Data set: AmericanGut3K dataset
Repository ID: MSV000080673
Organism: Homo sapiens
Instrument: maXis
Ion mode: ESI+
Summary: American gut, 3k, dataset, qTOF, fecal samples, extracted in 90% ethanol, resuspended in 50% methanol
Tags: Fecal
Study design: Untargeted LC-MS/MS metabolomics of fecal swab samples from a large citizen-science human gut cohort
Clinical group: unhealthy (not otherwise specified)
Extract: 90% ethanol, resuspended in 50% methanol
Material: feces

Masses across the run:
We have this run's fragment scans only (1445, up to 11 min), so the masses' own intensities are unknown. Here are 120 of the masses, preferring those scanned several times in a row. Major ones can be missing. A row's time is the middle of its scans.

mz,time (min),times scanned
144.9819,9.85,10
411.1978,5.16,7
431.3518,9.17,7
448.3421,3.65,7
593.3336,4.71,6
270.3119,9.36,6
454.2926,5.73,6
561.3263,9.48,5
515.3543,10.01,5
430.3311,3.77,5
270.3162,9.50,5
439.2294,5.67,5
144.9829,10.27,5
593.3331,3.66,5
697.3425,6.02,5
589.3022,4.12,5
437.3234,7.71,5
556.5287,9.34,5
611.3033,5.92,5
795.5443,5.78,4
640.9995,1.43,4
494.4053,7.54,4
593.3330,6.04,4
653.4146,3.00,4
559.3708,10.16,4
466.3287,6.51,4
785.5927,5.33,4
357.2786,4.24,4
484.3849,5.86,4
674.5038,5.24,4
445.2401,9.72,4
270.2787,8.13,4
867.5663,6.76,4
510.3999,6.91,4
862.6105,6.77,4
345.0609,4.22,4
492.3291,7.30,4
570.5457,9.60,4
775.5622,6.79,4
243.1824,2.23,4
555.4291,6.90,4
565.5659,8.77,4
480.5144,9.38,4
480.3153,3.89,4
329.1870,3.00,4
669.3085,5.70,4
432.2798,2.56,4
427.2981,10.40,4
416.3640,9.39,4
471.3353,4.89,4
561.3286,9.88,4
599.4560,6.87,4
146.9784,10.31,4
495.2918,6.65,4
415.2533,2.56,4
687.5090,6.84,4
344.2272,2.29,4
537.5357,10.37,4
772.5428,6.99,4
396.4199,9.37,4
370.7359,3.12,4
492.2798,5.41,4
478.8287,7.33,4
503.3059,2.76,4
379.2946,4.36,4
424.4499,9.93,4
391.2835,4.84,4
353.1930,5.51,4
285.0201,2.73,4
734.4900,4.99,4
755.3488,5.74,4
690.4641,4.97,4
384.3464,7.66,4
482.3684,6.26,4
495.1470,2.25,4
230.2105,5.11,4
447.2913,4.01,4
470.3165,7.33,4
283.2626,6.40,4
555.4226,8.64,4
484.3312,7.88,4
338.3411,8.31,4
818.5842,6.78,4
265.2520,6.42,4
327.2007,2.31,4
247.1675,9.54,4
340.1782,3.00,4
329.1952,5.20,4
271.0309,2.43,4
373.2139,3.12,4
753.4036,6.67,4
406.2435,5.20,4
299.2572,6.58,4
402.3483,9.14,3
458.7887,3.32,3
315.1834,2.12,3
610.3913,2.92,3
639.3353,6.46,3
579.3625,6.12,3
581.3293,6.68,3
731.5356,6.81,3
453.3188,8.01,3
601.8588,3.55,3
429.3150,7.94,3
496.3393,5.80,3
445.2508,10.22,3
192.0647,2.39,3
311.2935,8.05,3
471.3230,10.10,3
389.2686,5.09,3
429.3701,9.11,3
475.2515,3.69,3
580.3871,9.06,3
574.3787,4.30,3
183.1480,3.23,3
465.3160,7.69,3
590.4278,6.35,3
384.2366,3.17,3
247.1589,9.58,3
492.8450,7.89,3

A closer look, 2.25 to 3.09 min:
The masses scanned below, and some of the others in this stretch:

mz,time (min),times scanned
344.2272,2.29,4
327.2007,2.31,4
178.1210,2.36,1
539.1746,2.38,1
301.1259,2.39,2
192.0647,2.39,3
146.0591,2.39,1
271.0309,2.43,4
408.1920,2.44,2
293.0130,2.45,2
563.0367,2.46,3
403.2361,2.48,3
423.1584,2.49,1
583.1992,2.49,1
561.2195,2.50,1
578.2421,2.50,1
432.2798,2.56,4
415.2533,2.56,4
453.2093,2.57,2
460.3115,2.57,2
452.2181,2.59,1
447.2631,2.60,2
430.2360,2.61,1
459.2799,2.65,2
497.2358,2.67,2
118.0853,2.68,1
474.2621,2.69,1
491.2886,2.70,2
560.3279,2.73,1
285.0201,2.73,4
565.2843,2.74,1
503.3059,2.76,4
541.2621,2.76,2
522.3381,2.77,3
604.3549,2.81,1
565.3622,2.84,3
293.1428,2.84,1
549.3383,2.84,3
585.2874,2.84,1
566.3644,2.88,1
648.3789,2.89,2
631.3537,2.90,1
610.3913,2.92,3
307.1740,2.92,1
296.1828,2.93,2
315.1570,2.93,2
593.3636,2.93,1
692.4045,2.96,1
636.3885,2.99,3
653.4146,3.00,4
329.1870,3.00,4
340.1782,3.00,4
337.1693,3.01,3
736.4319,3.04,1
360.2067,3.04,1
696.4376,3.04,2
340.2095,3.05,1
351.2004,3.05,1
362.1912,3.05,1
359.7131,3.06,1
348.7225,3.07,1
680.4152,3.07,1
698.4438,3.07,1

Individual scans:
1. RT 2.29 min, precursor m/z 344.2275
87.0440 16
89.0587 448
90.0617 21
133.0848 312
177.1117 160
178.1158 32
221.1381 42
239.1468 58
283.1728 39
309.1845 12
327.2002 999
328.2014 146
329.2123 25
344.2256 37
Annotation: Best structure, with high confidence: heptaethylene glycol, OCCOCCOCCOCCOCCOCCOCCO (C14H30O8, [M+NH4]+).
Structure candidates for C14H30O8 [M+NH4]+, most likely first: heptaethylene glycol, OCCOCCOCCOCCOCCOCCOCCO 0.97; something else 0.03
Assigned peaks: m/z 344.2256 C14H34NO8+ precursor; m/z 327.2002 C14H31O8+ loss of NH3; m/z 177.1117 C8H17O4+ (piece *CCOCCOCCOCCO); m/z 133.0848 C6H13O3+ (piece *CCOCCOCCO); m/z 89.0587 C4H9O2+ (piece *CCOCCO)

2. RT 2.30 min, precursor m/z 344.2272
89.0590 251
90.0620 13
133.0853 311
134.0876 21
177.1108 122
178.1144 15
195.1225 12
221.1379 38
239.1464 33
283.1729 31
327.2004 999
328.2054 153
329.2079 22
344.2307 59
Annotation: Best structure, with high confidence: heptaethylene glycol, OCCOCCOCCOCCOCCOCCOCCO (C14H30O8, [M+NH4]+).
Structure candidates for C14H30O8 [M+NH4]+, most likely first: heptaethylene glycol, OCCOCCOCCOCCOCCOCCOCCO 0.97; something else 0.03
Assigned peaks: m/z 344.2307 C14H34NO8+ precursor; m/z 327.2004 C14H31O8+ loss of NH3; m/z 177.1108 C8H17O4+ (piece *CCOCCOCCOCCO); m/z 133.0853 C6H13O3+ (piece *CCOCCOCCO); m/z 89.0590 C4H9O2+ (piece *CCOCCO)

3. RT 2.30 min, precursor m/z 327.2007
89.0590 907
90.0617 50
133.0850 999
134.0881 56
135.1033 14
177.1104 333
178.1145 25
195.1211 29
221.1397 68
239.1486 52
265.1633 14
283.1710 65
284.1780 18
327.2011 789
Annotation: Appears at about the same time as scan 1, and the two masses fit one molecule, C14H30O8, as [M+NH4]+ there and [M+H]+ here. Best structure, with high confidence: heptaethylene glycol, OCCOCCOCCOCCOCCOCCOCCO (C14H30O8, [M+H]+).
Structure candidates for C14H30O8 [M+H]+, most likely first: heptaethylene glycol, OCCOCCOCCOCCOCCOCCOCCO 0.96; something else 0.04
Assigned peaks: m/z 327.2011 C14H31O8+ precursor; m/z 239.1486 C10H23O6+ (piece *OCCOCCOCCOCCOCCO); m/z 133.0850 C6H13O3+ (piece *CCOCCOCCO); m/z 89.0590 C4H9O2+ (piece *CCOCCO)

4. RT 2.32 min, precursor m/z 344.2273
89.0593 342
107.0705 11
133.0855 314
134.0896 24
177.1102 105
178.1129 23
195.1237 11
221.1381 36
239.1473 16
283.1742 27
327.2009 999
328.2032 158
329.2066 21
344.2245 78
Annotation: Best structure, with high confidence: heptaethylene glycol, OCCOCCOCCOCCOCCOCCOCCO (C14H30O8, [M+NH4]+).
Structure candidates for C14H30O8 [M+NH4]+, most likely first: heptaethylene glycol, OCCOCCOCCOCCOCCOCCOCCO 0.97; something else 0.03
Assigned peaks: m/z 344.2245 C14H34NO8+ precursor; m/z 327.2009 C14H31O8+ loss of NH3; m/z 133.0855 C6H13O3+ (piece *CCOCCOCCO); m/z 89.0593 C4H9O2+ (piece *CCOCCO)

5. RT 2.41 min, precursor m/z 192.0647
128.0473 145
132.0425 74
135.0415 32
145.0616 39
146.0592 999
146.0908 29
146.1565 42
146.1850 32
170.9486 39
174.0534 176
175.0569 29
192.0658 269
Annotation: [M+H]+ of C10H9NO3; best candidate, uncertain: (2-oxo-2,3-dihydro-1H-indol-3-yl)acetic acid, O=C(O)CC1C(O)=Nc2ccccc21. A better scan would help confirm this.
Structure candidates for C10H9NO3 [M+H]+, most likely first: (2-oxo-2,3-dihydro-1H-indol-3-yl)acetic acid, O=C(O)CC1C(O)=Nc2ccccc21 0.56; 5-hydroxyindole-3-acetic acid, O=C(O)Cc1c[nH]c2ccc(O)cc12 0.04; something else 0.40
Assigned peaks: m/z 192.0658 C10H10NO3+ precursor; m/z 146.0592 C9H8NO+ loss of CH2O2

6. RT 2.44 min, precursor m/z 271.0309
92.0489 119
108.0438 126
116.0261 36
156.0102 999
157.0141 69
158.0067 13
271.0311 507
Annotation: [M+H]+ of sulfamethizole (C9H10N4O2S2); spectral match. Cc1nnc(NS(=O)(=O)c2ccc(N)cc2)s1.
Assigned peaks: m/z 271.0311 C9H11N4O2S2+ precursor; m/z 156.0102 C6H6NO2S+ (piece *S(=O)(=O)c1ccc(N)cc1); m/z 108.0438 C6H6NO+; m/z 92.0489 C6H6N+ (piece *c1ccc(N)cc1)

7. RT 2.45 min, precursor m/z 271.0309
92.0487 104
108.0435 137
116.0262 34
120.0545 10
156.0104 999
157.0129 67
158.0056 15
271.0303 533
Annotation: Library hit: sulfamethizole; C9H10N4O2S2; [M+H]+; Cc1nnc(NS(=O)(=O)c2ccc(N)cc2)s1.
Assigned peaks: m/z 271.0303 C9H11N4O2S2+ precursor; m/z 156.0104 C6H6NO2S+ (piece *S(=O)(=O)c1ccc(N)cc1); m/z 108.0435 C6H6NO+; m/z 92.0487 C6H6N+ (piece *c1ccc(N)cc1)

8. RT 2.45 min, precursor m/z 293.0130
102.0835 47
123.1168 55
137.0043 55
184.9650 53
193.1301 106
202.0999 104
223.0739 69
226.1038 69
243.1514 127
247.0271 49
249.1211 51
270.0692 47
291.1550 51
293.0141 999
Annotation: Comes out with scan 6, and the two masses fit one molecule, C9H10N4O2S2, as [M+H]+ there and [M+Na]+ here. The ion is then C9H10N4NaO2S2+.

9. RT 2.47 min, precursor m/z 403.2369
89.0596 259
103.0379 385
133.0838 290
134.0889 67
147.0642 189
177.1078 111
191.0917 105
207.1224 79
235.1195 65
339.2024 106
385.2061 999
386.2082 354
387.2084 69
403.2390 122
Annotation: Probably not a sample metabolite as such: magnesium adduct ion, MgC14H36N4O6Na+.

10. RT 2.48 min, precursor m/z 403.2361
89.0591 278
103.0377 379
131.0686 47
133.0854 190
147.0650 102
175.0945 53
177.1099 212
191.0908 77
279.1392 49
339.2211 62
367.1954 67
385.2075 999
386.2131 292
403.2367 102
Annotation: Probably not a sample metabolite as such: magnesium adduct ion, MgC14H36N4O6Na+.

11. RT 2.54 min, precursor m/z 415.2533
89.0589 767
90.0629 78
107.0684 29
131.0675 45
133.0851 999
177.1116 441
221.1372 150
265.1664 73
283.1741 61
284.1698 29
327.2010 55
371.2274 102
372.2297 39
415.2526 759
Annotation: [M+H]+, C18H38O10, OCCOCCOCCOCCOCCOCCOCCOCCOCCO, Nonaethylene glycol [level 2].
Assigned peaks: m/z 415.2526 C18H39O10+ precursor; m/z 371.2274 C16H35O9+ loss of C2H4O; m/z 327.2010 C14H31O8+ (piece *OCCOCCOCCOCCOCCOCCOCCO); m/z 283.1741 C12H27O7+ (piece *OCCOCCOCCOCCOCCOCCO); m/z 221.1372 C10H21O5+ (piece *CCOCCOCCOCCOCCO); m/z 177.1116 C8H17O4+ (piece *CCOCCOCCOCCO); m/z 133.0851 C6H13O3+ (piece *CCOCCOCCO); m/z 89.0589 C4H9O2+ (piece *CCOCCO)

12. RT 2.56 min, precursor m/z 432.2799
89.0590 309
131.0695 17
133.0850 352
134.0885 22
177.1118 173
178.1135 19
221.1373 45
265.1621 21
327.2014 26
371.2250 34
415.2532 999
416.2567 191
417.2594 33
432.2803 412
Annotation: Comes out with scan 11, and the two masses fit one molecule, C18H38O10, as [M+H]+ there and [M+NH4]+ here. [M+NH4]+ of C18H38O10, probably Nonaethylene glycol, OCCOCCOCCOCCOCCOCCOCCOCCOCCO.
Structure candidates for C18H38O10 [M+NH4]+, most likely first: Nonaethylene glycol, OCCOCCOCCOCCOCCOCCOCCOCCOCCO 0.87; something else 0.13
Assigned peaks: m/z 432.2803 C18H42NO10+ precursor; m/z 415.2532 C18H39O10+ loss of NH3; m/z 221.1373 C10H21O5+ (piece *CCOCCOCCOCCOCCO); m/z 177.1118 C8H17O4+ (piece *CCOCCOCCOCCO); m/z 133.0850 C6H13O3+ (piece *CCOCCOCCO); m/z 89.0590 C4H9O2+ (piece *CCOCCO)

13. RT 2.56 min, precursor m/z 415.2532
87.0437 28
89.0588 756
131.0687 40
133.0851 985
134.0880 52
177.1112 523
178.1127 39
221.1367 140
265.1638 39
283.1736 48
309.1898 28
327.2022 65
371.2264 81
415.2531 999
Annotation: [M+H]+ of Nonaethylene glycol (C18H38O10); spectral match. OCCOCCOCCOCCOCCOCCOCCOCCOCCO.
Assigned peaks: m/z 415.2531 C18H39O10+ precursor; m/z 371.2264 C16H35O9+ loss of C2H4O; m/z 327.2022 C14H31O8+ (piece *OCCOCCOCCOCCOCCOCCOCCO); m/z 309.1898 C14H29O7+ (piece *CCOCCOCCOCCOCCOCCOCCO); m/z 283.1736 C12H27O7+ (piece *OCCOCCOCCOCCOCCOCCO); m/z 265.1638 C12H25O6+ (piece *CCOCCOCCOCCOCCOCCO); m/z 221.1367 C10H21O5+ (piece *CCOCCOCCOCCOCCO); m/z 177.1112 C8H17O4+ (piece *CCOCCOCCOCCO); m/z 133.0851 C6H13O3+ (piece *CCOCCOCCO); m/z 89.0588 C4H9O2+ (piece *CCOCCO); m/z 87.0437 C4H7O2+

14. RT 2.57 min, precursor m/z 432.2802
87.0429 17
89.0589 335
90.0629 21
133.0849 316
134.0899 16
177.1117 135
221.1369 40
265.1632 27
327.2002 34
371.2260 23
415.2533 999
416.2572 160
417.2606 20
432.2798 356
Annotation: Appears at about the same time as scan 11, and together they fit one molecule, C18H38O10, as [M+H]+ there and [M+NH4]+ here. [M+NH4]+ of C18H38O10, probably Nonaethylene glycol, OCCOCCOCCOCCOCCOCCOCCOCCOCCO. Likely class: Organooxygen compounds.
Structure candidates for C18H38O10 [M+NH4]+, most likely first: Nonaethylene glycol, OCCOCCOCCOCCOCCOCCOCCOCCOCCO 0.87; something else 0.13
Assigned peaks: m/z 432.2798 C18H42NO10+ precursor; m/z 415.2533 C18H39O10+ loss of NH3; m/z 177.1117 C8H17O4+ (piece *CCOCCOCCOCCO); m/z 133.0849 C6H13O3+ (piece *CCOCCOCCO); m/z 89.0589 C4H9O2+ (piece *CCOCCO)

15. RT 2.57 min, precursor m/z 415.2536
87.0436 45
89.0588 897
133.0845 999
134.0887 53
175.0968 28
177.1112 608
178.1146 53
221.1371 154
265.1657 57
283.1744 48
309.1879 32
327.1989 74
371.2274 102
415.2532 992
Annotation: C18H38O10, seen as [M+H]+. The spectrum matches Nonaethylene glycol, OCCOCCOCCOCCOCCOCCOCCOCCOCCO (MSI level 2).
Assigned peaks: m/z 415.2532 C18H39O10+ precursor; m/z 371.2274 C16H35O9+ loss of C2H4O; m/z 327.1989 C14H31O8+ (piece *OCCOCCOCCOCCOCCOCCOCCO); m/z 283.1744 C12H27O7+ (piece *OCCOCCOCCOCCOCCOCCO); m/z 265.1657 C12H25O6+ (piece *CCOCCOCCOCCOCCOCCO); m/z 221.1371 C10H21O5+ (piece *CCOCCOCCOCCOCCO); m/z 177.1112 C8H17O4+ (piece *CCOCCOCCOCCO); m/z 175.0968 C8H15O4+; m/z 89.0588 C4H9O2+ (piece *CCOCCO); m/z 87.0436 C4H7O2+

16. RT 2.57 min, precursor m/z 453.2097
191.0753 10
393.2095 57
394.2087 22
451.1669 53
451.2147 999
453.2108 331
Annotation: Elutes with scan 11, and the two masses fit one molecule, C18H38O10, as [M+H]+ there and [M+K]+ here. The ion is then C18H38KO10+.

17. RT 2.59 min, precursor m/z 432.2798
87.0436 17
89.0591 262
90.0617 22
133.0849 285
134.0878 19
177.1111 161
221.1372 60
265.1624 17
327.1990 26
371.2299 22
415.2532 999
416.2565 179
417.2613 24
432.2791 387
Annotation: Elutes with scan 11, and the two masses fit one molecule, C18H38O10, as [M+H]+ there and [M+NH4]+ here. [M+NH4]+ of C18H38O10, probably Nonaethylene glycol, OCCOCCOCCOCCOCCOCCOCCOCCOCCO.
Structure candidates for C18H38O10 [M+NH4]+, most likely first: Nonaethylene glycol, OCCOCCOCCOCCOCCOCCOCCOCCOCCO 0.87; something else 0.13
Assigned peaks: m/z 432.2791 C18H42NO10+ precursor; m/z 415.2532 C18H39O10+ loss of NH3; m/z 221.1372 C10H21O5+ (piece *CCOCCOCCOCCOCCO); m/z 177.1111 C8H17O4+ (piece *CCOCCOCCOCCO); m/z 133.0849 C6H13O3+ (piece *CCOCCOCCO); m/z 89.0591 C4H9O2+ (piece *CCOCCO)

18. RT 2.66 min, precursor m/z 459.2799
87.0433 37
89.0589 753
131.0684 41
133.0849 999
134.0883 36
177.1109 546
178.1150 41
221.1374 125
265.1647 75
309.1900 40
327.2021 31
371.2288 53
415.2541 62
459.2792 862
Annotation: [M+H]+ of decaethylene glycol (C20H42O11); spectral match. O(CCOCCOCCO)CCOCCOCCOCCOCCOCCOCCO.
Assigned peaks: m/z 459.2792 C20H43O11+ precursor; m/z 415.2541 C18H39O10+ loss of C2H4O; m/z 371.2288 C16H35O9+ (piece *OCCOCCOCCOCCOCCOCCOCCOCCO); m/z 327.2021 C14H31O8+ (piece *OCCOCCOCCOCCOCCOCCOCCO); m/z 309.1900 C14H29O7+ (piece *CCOCCOCCOCCOCCOCCOCCO); m/z 265.1647 C12H25O6+ (piece *CCOCCOCCOCCOCCOCCO); m/z 221.1374 C10H21O5+ (piece *CCOCCOCCOCCOCCO); m/z 177.1109 C8H17O4+ (piece *CCOCCOCCOCCO); m/z 133.0849 C6H13O3+ (piece *CCOCCOCCO); m/z 89.0589 C4H9O2+ (piece *CCOCCO); m/z 87.0433 C4H7O2+

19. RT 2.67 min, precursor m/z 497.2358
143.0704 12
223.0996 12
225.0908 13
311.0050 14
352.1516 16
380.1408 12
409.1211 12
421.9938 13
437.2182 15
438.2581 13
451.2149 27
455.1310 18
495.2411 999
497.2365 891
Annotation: Comes out with scan 18, and together they fit one molecule, C20H42O11, as [M+H]+ there and [M+K]+ here. So this ion is probably C20H42KO11+.

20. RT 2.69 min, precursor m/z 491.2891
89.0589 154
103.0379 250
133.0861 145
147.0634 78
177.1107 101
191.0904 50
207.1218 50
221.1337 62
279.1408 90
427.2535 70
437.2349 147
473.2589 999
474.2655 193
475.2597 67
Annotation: Tentative composition C28H44O5P+. This spectrum alone may not be enough to confirm it.

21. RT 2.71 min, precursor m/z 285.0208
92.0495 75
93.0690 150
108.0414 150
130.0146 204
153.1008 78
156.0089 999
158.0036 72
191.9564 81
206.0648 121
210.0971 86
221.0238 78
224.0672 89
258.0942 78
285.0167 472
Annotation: [M+H]+ of C10H9ClN4O2S; best candidate, uncertain: Sulfachloropyridazine, Nc1ccc(S(=O)(=O)Nc2ccc(Cl)nn2)cc1.
Structure candidates for C10H9ClN4O2S [M+H]+, most likely first: Sulfachloropyridazine, Nc1ccc(S(=O)(=O)Nc2ccc(Cl)nn2)cc1 0.58; Sulfaclozine, Nc1ccc(S(=O)(=O)Nc2cncc(Cl)n2)cc1 0.36; something else 0.06
Assigned peaks: m/z 93.0690 C7H9+; m/z 92.0495 C6H6N+

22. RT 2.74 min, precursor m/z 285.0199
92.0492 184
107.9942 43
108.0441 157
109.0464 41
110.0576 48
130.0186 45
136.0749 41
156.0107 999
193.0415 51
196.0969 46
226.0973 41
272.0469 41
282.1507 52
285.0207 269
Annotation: [M+H]+ of C10H9ClN4O2S, probably Sulfachloropyridazine, Nc1ccc(S(=O)(=O)Nc2ccc(Cl)nn2)cc1. Likely class: Benzene and substituted derivatives.
Structure candidates for C10H9ClN4O2S [M+H]+, most likely first: Sulfachloropyridazine, Nc1ccc(S(=O)(=O)Nc2ccc(Cl)nn2)cc1 0.86; Sulfaclozine, Nc1ccc(S(=O)(=O)Nc2cncc(Cl)n2)cc1 0.04; something else 0.10
Assigned peaks: m/z 285.0207 C10H10ClN4O2S+ precursor; m/z 193.0415 C9H9N2OS+ loss of CHClN2O; m/z 156.0107 C6H6NO2S+ (piece *S(=O)(=O)c1ccc(N)cc1); m/z 136.0749 C8H10NO+; m/z 108.0441 C6H6NO+; m/z 92.0492 C6H6N+ (piece *c1ccc(N)cc1)

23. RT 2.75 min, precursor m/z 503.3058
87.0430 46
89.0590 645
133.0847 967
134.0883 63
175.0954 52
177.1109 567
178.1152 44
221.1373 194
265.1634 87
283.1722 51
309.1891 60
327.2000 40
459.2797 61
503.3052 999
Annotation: Neutral formula C22H46O12 ([M+H]+); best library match undecaethylene glycol, SMILES OCCOCCOCCOCCOCCOCCOCCOCCOCCOCCOCCO.
Assigned peaks: m/z 503.3052 C22H47O12+ precursor; m/z 327.2000 C14H31O8+ (piece *OCCOCCOCCOCCOCCOCCOCCO); m/z 265.1634 C12H25O6+ (piece *CCOCCOCCOCCOCCOCCO); m/z 221.1373 C10H21O5+ (piece *CCOCCOCCOCCOCCO); m/z 177.1109 C8H17O4+ (piece *CCOCCOCCOCCO); m/z 175.0954 C8H15O4+; m/z 133.0847 C6H13O3+ (piece *CCOCCOCCO); m/z 89.0590 C4H9O2+ (piece *CCOCCO); m/z 87.0430 C4H7O2+

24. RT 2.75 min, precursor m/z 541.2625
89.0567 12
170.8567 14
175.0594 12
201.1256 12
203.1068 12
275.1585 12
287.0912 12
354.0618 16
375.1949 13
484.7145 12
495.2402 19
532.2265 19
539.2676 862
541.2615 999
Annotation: Comes out with scan 23, and together they fit one molecule, C22H46O12, as [M+H]+ there and [M+K]+ here. The ion is then C22H46KO12+.

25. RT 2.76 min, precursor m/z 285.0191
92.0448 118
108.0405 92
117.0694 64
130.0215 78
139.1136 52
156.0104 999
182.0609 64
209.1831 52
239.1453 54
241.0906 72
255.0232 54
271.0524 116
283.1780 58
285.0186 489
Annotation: [M+H]+ of C10H9ClN4O2S; probably Sulfaclozine, Nc1ccc(S(=O)(=O)Nc2cncc(Cl)n2)cc1 or a near isomer.
Structure candidates for C10H9ClN4O2S [M+H]+, most likely first: Sulfaclozine, Nc1ccc(S(=O)(=O)Nc2cncc(Cl)n2)cc1 0.39; Sulfachloropyridazine, Nc1ccc(S(=O)(=O)Nc2ccc(Cl)nn2)cc1 0.38; sulfachlorpyrazine, Nc1ccc(S(=O)(=O)Nc2cnc(Cl)cn2)cc1 0.04; something else 0.19
Assigned peaks: m/z 285.0186 C10H10ClN4O2S+ precursor; m/z 156.0104 C6H6NO2S+

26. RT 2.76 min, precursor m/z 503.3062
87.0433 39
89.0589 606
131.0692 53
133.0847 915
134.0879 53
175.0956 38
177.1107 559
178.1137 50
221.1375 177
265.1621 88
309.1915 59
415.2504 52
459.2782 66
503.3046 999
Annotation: C22H46O12, seen as [M+H]+. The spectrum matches undecaethylene glycol, OCCOCCOCCOCCOCCOCCOCCOCCOCCOCCOCCO (MSI level 2).
Assigned peaks: m/z 503.3046 C22H47O12+ precursor; m/z 221.1375 C10H21O5+ (piece *CCOCCOCCOCCOCCO); m/z 177.1107 C8H17O4+ (piece *CCOCCOCCOCCO); m/z 175.0956 C8H15O4+; m/z 133.0847 C6H13O3+ (piece *CCOCCOCCO); m/z 131.0692 C6H11O3+; m/z 89.0589 C4H9O2+ (piece *CCOCCO); m/z 87.0433 C4H7O2+

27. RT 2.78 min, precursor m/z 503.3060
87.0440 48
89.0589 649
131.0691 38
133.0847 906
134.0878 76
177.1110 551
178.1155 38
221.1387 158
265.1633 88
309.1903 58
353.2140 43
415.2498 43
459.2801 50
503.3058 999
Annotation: Level 2: undecaethylene glycol | C22H46O12 | [M+H]+ | OCCOCCOCCOCCOCCOCCOCCOCCOCCOCCOCCO.
Assigned peaks: m/z 503.3058 C22H47O12+ precursor; m/z 265.1633 C12H25O6+ (piece *CCOCCOCCOCCOCCOCCO); m/z 221.1387 C10H21O5+ (piece *CCOCCOCCOCCOCCO); m/z 177.1110 C8H17O4+ (piece *CCOCCOCCOCCO); m/z 133.0847 C6H13O3+ (piece *CCOCCOCCO); m/z 131.0691 C6H11O3+; m/z 89.0589 C4H9O2+ (piece *CCOCCO); m/z 87.0440 C4H7O2+

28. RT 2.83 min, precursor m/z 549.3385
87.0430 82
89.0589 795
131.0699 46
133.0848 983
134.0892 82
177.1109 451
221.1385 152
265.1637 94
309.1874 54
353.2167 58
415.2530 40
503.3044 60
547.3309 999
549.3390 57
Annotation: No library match. Formula: undetermined. Small ions: 89.0589 C4H9O2+, 87.0430 C4H7O2+. Often a marker: 89.0589 (polyethylene glycol unit); isomers are possible.

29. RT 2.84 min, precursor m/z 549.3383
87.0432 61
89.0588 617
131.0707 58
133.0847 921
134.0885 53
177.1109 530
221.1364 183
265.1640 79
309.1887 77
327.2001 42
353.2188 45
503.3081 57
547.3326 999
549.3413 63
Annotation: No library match. Formula: undetermined. Small ions: 131.0707 C6H11O3+, 89.0588 C4H9O2+, 87.0432 C4H7O2+. Often a marker: 89.0588 (polyethylene glycol unit); isomers are possible.

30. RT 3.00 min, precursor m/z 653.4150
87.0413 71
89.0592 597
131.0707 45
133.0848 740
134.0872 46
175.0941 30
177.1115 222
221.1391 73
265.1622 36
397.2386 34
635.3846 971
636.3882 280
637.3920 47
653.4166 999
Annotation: Formula only (level 4): C33H62N2O7S, [M+Na]+.
Assigned peaks: m/z 653.4166 C33H62N2NaO7S+ precursor; m/z 131.0707 C6H11O3+

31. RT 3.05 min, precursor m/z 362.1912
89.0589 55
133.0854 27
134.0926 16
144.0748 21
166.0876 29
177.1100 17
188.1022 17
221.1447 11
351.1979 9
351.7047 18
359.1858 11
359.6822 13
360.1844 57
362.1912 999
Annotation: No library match. Formula: undetermined. Small ions: 89.0589 C4H9O2+. Often a marker: 89.0589 (polyethylene glycol unit); isomers are possible.

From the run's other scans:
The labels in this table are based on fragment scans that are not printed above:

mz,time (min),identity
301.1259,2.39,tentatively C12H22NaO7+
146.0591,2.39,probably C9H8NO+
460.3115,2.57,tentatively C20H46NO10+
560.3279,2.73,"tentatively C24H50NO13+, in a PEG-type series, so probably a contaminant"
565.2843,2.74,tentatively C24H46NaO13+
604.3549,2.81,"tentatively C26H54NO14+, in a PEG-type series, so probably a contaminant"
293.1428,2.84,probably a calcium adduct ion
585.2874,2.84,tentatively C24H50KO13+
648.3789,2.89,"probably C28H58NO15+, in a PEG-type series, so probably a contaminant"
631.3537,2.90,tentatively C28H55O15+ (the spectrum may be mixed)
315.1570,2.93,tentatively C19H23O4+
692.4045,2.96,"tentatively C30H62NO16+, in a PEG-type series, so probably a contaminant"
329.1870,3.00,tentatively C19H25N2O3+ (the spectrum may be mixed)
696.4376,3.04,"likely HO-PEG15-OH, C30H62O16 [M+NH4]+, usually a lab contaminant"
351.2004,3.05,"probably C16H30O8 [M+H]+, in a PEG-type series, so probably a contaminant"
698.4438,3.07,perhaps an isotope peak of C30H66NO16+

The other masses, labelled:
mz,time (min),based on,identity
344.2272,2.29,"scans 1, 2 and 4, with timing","probably [M+NH4]+ of the molecule that gives 327.2007 (heptaethylene glycol), usually a lab contaminant"
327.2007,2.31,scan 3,"heptaethylene glycol, C14H30O8 [M+H]+, usually a lab contaminant"
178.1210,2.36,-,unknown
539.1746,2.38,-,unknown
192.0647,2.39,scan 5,"tentatively (2-oxo-2,3-dihydro-1H-indol-3-yl)acetic acid, C10H9NO3 [M+H]+"
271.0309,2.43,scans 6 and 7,"putatively sulfamethizole, C9H10N4O2S2 [M+H]+, often an added standard"
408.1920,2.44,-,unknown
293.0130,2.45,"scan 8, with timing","probably [M+Na]+ of the molecule that gives 271.0309 (putatively sulfamethizole), often an added standard"
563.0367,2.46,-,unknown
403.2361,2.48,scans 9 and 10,probably a magnesium adduct ion
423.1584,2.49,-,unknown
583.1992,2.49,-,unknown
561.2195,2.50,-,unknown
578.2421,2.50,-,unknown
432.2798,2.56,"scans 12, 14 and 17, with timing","probably [M+NH4]+ of the molecule that gives 415.2533 (putatively Nonaethylene glycol), usually a lab contaminant"
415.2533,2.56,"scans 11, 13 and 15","putatively Nonaethylene glycol, C18H38O10 [M+H]+, usually a lab contaminant"
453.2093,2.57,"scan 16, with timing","probably [M+K]+ of the molecule that gives 415.2533 (putatively Nonaethylene glycol), usually a lab contaminant"
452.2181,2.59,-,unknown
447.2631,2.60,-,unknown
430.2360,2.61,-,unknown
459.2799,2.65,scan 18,"putatively decaethylene glycol, C20H42O11 [M+H]+, usually a lab contaminant"
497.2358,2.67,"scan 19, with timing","probably [M+K]+ of the molecule that gives 459.2799 (putatively decaethylene glycol), usually a lab contaminant"
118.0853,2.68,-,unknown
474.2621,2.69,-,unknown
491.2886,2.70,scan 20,tentatively C28H44O5P+
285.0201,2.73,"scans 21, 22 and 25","likely Sulfachloropyridazine, C10H9ClN4O2S [M+H]+, often an added standard"
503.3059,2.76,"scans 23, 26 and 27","putatively undecaethylene glycol, C22H46O12 [M+H]+, usually a lab contaminant"
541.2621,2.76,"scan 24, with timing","probably [M+K]+ of the molecule that gives 503.3059 (putatively undecaethylene glycol), usually a lab contaminant"
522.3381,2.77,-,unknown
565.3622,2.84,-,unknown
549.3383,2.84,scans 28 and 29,unknown
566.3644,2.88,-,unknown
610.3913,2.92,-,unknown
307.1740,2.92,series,"likely a PEG-type polymer or detergent, in a series 44.026 Da apart in neutral mass"
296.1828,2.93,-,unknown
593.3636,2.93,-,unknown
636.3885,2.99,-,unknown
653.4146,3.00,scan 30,probably C33H62N2O7S [M+Na]+
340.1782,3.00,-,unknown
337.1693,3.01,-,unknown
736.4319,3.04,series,"likely a PEG-type polymer or detergent, in a series 44.026 Da apart in neutral mass"
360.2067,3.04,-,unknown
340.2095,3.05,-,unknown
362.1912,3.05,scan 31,unknown
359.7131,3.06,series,"likely a PEG-type polymer or detergent, in a series 44.026 Da apart in neutral mass"
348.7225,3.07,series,"likely a PEG-type polymer or detergent, in a series 44.026 Da apart in neutral mass"
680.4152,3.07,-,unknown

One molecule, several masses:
- At 2.31 min, 2 masses probably come from one molecule, heptaethylene glycol (C14H30O8), usually a lab contaminant: 327.2007 [M+H]+ and 344.2272 [M+NH4]+.
- At 2.43 min, 2 masses probably come from one molecule, putatively sulfamethizole (C9H10N4O2S2), often an added standard: 271.0309 [M+H]+ and 293.0130 [M+Na]+.
- At 2.56 min, 3 masses probably come from one molecule, putatively Nonaethylene glycol (C18H38O10), usually a lab contaminant: 415.2533 [M+H]+, 432.2798 [M+NH4]+ and 453.2093 [M+K]+.
- At 2.65 min, 2 masses probably come from one molecule, putatively decaethylene glycol (C20H42O11), usually a lab contaminant: 459.2799 [M+H]+ and 497.2358 [M+K]+.
- At 2.76 min, 2 masses probably come from one molecule, putatively undecaethylene glycol (C22H46O12), usually a lab contaminant: 503.3059 [M+H]+ and 541.2621 [M+K]+.